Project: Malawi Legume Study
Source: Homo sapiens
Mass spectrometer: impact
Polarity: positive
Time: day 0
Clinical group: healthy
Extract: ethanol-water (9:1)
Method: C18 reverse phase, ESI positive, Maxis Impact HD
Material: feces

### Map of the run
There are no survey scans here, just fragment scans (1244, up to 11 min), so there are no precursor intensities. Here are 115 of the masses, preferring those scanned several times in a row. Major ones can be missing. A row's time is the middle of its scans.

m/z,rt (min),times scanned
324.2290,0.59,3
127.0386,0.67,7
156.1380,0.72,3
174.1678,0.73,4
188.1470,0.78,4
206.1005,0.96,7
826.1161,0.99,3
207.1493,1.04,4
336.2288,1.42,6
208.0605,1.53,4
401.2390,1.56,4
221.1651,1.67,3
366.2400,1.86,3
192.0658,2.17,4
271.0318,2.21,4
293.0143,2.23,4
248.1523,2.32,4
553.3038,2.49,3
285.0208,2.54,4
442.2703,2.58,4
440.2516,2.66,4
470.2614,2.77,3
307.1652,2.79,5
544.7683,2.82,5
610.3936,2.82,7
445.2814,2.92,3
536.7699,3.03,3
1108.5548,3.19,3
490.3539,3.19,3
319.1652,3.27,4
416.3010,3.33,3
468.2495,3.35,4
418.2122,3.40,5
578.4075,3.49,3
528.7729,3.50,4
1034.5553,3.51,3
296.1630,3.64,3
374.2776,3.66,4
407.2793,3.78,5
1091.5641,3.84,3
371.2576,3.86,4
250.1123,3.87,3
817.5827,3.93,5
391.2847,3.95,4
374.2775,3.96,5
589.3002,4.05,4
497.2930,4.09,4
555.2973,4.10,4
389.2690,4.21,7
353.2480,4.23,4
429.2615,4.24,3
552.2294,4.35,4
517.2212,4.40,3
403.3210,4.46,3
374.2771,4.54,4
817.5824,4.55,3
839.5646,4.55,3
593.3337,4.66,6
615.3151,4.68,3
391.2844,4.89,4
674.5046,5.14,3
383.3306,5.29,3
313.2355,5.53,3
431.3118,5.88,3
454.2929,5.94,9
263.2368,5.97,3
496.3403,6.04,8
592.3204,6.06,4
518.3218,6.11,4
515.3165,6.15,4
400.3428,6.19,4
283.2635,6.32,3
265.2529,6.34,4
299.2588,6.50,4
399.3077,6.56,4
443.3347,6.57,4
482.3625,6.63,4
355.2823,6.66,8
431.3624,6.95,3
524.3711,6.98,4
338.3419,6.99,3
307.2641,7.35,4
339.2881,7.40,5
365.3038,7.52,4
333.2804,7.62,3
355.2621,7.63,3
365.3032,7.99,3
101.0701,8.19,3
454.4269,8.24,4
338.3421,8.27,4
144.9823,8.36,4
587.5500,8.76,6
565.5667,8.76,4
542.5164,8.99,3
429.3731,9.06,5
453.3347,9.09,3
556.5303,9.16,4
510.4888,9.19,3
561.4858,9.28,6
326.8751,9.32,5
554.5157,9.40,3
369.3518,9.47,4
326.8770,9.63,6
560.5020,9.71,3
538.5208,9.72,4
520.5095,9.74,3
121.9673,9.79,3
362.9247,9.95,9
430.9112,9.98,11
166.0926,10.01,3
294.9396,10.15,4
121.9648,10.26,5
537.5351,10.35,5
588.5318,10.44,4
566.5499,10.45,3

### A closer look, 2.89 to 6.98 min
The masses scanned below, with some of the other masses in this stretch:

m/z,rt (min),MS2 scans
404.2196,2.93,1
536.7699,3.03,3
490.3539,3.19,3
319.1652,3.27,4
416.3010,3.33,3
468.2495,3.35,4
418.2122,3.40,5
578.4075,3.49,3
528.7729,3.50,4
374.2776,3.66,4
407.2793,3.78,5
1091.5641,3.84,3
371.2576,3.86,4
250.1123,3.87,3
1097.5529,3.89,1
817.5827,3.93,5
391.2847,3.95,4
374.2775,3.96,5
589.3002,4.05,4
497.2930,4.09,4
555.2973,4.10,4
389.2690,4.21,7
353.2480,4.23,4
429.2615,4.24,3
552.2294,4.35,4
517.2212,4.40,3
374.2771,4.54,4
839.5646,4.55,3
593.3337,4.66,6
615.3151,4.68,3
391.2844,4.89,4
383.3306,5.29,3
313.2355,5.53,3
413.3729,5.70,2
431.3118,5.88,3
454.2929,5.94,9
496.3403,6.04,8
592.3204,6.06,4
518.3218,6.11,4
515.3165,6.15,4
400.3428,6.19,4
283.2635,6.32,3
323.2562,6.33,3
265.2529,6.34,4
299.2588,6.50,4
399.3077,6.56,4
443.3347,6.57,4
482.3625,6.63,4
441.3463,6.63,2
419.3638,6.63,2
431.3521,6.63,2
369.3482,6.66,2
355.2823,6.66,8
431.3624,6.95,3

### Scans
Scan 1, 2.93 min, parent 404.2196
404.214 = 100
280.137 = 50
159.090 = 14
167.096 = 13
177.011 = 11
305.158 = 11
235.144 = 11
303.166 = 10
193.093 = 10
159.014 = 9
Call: No annotation.

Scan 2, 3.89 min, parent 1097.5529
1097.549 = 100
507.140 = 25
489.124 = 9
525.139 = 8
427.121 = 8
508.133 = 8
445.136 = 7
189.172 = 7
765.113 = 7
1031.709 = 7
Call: Best ion formula, uncertain: C53H86NaO22+. A better scan would help confirm this.

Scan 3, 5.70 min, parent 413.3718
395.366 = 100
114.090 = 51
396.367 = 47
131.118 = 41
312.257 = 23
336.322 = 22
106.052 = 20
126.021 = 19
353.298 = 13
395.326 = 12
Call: Fragments with one fitting formula: 131.118 C6H15N2O+.

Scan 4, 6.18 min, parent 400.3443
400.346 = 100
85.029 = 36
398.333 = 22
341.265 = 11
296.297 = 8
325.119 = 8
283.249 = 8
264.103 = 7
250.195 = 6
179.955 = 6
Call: Fragments with one fitting formula: 85.029 C4H5O2+.

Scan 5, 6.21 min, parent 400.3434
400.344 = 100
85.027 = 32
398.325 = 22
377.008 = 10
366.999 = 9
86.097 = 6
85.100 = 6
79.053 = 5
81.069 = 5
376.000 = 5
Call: The ion is C23H46NO4+. A better scan would help confirm this.

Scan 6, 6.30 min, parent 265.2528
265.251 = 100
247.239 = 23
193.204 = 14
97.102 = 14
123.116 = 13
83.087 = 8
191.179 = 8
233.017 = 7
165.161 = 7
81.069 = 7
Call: Fragments with one fitting formula: 123.116 C9H15+.

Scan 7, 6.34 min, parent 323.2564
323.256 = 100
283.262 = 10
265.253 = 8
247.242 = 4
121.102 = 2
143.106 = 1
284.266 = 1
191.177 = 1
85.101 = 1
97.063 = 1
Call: Best ion formula, uncertain: C18H36NaO3+.
Peaks: m/z 323.256 C18H36NaO3+ precursor; m/z 265.253 C18H33O+; m/z 247.242 C18H31+; m/z 143.106 C8H15O2+; m/z 121.102 C9H13+; m/z 97.063 C4H10NaO+; m/z 85.101 C6H13+

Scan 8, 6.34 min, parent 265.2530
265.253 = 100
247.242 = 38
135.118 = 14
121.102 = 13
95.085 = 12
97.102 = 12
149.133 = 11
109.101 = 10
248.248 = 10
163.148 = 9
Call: The ion is C18H33O+. Class: Fatty Acyls.
Peaks: m/z 265.253 C18H33O+ precursor; m/z 247.242 C18H31+ loss of H2O; m/z 163.148 C12H19+; m/z 149.133 C11H17+; m/z 121.102 C9H13+; m/z 109.101 C8H13+; m/z 97.102 C7H13+; m/z 95.085 C7H11+

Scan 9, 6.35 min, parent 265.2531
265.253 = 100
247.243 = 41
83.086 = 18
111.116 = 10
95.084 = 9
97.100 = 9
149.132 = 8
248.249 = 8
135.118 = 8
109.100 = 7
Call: The ion is C18H33O+.

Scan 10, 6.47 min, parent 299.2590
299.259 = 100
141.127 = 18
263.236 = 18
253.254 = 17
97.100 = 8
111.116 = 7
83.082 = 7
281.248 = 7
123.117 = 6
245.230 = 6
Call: The ion is C18H35O3+. A better scan would help confirm this.

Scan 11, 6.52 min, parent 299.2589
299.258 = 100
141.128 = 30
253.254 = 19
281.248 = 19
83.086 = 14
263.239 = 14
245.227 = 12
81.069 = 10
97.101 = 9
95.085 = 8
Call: Likely formula C18H34O3 ([M+H]+, ion C18H35O3+).
Ranked candidates for C18H34O3 [M+H]+: 10-Oxooctadecanoic acid, CCCCCCCCC(=O)CCCCCCCCC(=O)O 26%; FA 18:1+1O, CCCCCCCCC1OC1CCCCCCCC(=O)O 5%; something else 69%
Peaks: m/z 299.258 C18H35O3+ precursor; m/z 281.248 C18H33O2+ loss of H2O; m/z 253.254 C17H33O+ loss of CH2O2; m/z 245.227 C18H29+ loss of 3 H2O; m/z 141.128 C9H17O+; m/z 97.101 C7H13+; m/z 95.085 C7H11+; m/z 83.086 C6H11+; m/z 81.069 C6H9+

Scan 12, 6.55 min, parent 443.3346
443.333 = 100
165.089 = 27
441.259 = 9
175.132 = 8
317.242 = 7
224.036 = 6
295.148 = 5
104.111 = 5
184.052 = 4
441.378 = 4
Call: Best ion formula, uncertain: C23H48NaO6+. This ion alone may not settle the call.

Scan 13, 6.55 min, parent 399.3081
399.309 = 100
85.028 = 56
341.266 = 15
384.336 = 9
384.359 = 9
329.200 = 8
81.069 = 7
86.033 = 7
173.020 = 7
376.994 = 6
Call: Likely formula C21H44O5 ([M+Na]+, ion C21H44NaO5+). This ion alone may not settle the call.
Peaks: m/z 399.309 C21H44NaO5+ precursor; m/z 341.266 C18H38NaO4+ loss of C3H6O; m/z 85.028 C4H5O2+; m/z 81.069 C6H9+

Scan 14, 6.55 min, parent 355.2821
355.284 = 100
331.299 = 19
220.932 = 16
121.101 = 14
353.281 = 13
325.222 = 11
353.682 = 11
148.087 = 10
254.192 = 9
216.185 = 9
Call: The ion is C19H40NaO4+. This ion alone may not settle the call.

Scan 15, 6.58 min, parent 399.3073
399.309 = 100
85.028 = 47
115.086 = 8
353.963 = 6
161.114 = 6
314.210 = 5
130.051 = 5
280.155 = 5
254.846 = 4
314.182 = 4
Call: Best ion formula, uncertain: C21H44NaO5+. This ion alone may not settle the call.
Peaks: m/z 399.309 C21H44NaO5+ precursor; m/z 85.028 C4H5O2+

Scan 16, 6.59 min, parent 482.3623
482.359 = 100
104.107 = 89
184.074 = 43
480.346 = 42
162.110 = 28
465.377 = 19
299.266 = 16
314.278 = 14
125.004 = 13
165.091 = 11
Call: The ion is C24H53NO6P+. A better scan would help confirm this.

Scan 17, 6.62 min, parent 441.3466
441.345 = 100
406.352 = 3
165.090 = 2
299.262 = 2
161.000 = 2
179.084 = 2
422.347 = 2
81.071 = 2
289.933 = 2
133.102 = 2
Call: Best ion formula, uncertain: C26H46N2NaO2+. This ion alone may not settle the call.

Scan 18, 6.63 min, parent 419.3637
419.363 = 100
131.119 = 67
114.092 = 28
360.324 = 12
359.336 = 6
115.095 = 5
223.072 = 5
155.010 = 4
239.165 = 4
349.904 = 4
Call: Likely formula C26H46N2O2 ([M+H]+, ion C26H47N2O2+).
Peaks: m/z 419.363 C26H47N2O2+ precursor; m/z 131.119 C6H15N2O+; m/z 114.092 C6H12NO+

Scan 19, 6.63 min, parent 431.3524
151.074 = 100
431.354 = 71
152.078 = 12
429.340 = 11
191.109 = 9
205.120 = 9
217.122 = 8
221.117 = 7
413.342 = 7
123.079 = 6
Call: Best ion formula, uncertain: C28H47O3+.

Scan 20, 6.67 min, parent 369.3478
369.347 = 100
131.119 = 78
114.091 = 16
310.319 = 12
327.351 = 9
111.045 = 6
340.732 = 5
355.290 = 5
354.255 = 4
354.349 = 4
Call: The ion is C22H45N2O2+. A better scan would help confirm this.

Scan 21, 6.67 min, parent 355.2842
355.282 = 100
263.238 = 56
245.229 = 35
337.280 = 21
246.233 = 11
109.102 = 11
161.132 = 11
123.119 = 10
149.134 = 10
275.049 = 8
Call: Fragments with one fitting formula: 109.102 C8H13+.

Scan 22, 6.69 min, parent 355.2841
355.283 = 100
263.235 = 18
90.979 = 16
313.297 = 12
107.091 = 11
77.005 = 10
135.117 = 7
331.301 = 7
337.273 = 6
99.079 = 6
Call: Best ion formula, uncertain: C21H39O4+.

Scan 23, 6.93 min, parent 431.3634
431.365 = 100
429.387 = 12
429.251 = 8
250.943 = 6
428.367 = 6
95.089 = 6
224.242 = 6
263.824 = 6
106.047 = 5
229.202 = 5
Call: Not annotated.

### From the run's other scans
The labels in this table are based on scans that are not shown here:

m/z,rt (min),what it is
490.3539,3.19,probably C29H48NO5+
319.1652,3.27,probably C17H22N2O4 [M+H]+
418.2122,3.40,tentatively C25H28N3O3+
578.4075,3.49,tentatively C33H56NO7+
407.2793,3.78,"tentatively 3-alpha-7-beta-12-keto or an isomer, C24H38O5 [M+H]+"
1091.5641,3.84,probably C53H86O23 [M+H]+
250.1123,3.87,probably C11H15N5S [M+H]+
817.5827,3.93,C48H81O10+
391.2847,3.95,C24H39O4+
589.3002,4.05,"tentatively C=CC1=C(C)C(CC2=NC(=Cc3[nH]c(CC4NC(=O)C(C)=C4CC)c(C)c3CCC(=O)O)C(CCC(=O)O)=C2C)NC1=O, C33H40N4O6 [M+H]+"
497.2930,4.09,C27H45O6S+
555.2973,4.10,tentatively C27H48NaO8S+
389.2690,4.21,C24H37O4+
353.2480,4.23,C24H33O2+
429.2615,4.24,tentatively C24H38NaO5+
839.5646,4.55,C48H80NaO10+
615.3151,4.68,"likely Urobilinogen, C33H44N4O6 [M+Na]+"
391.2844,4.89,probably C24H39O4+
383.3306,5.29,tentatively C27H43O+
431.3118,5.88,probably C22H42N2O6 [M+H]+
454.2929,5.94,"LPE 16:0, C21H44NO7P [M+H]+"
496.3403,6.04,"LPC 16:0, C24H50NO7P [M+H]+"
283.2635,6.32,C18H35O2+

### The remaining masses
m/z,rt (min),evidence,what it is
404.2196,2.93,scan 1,unlabelled
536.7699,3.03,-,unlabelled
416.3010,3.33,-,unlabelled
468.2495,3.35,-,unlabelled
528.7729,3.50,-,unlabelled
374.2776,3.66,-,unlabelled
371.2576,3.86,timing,probably [M+H-2H2O]+ of the molecule that gives 407.2793 (tentatively 3-alpha-7-beta-12-keto or an isomer)
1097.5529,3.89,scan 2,tentatively C53H86NaO22+
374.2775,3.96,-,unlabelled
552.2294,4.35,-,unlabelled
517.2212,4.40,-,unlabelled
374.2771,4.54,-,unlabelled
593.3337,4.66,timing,probably [M+H]+ of the molecule that gives 615.3151 (likely Urobilinogen)
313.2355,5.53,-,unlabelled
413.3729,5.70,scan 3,unlabelled
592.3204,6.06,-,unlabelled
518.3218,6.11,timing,probably [M+Na]+ of the molecule that gives 496.3403 (LPC 16:0)
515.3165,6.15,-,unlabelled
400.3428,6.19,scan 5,probably C23H46NO4+
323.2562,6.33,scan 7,tentatively C18H36NaO3+
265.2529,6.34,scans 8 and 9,C18H33O+
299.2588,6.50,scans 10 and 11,probably C18H34O3 [M+H]+
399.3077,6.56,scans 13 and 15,probably C21H44O5 [M+Na]+
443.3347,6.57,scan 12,tentatively C23H48NaO6+
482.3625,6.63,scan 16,probably C24H53NO6P+
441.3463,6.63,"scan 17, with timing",probably [M+Na]+ of the molecule that gives 419.3638 (C26H46N2O2)
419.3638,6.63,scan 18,probably C26H46N2O2 [M+H]+
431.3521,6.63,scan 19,tentatively C28H47O3+
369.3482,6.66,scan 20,probably C22H45N2O2+
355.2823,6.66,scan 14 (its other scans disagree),probably C19H40NaO4+
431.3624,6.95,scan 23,unlabelled

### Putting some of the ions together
- At 3.78 min, 2 masses probably come from one molecule, tentatively 3-alpha-7-beta-12-keto or an isomer (C24H38O5): 407.2793 [M+H]+ and 371.2576 [M+H-2H2O]+.
- At 4.68 min, 2 masses probably come from one molecule, likely Urobilinogen (C33H44N4O6): 615.3151 [M+Na]+ and 593.3337 [M+H]+.
- At 6.04 min, 2 masses probably come from one molecule, LPC 16:0 (C24H50NO7P): 496.3403 [M+H]+ and 518.3218 [M+Na]+.
- At 6.63 min, 2 masses probably come from one molecule, C26H46N2O2: 419.3638 [M+H]+ and 441.3463 [M+Na]+.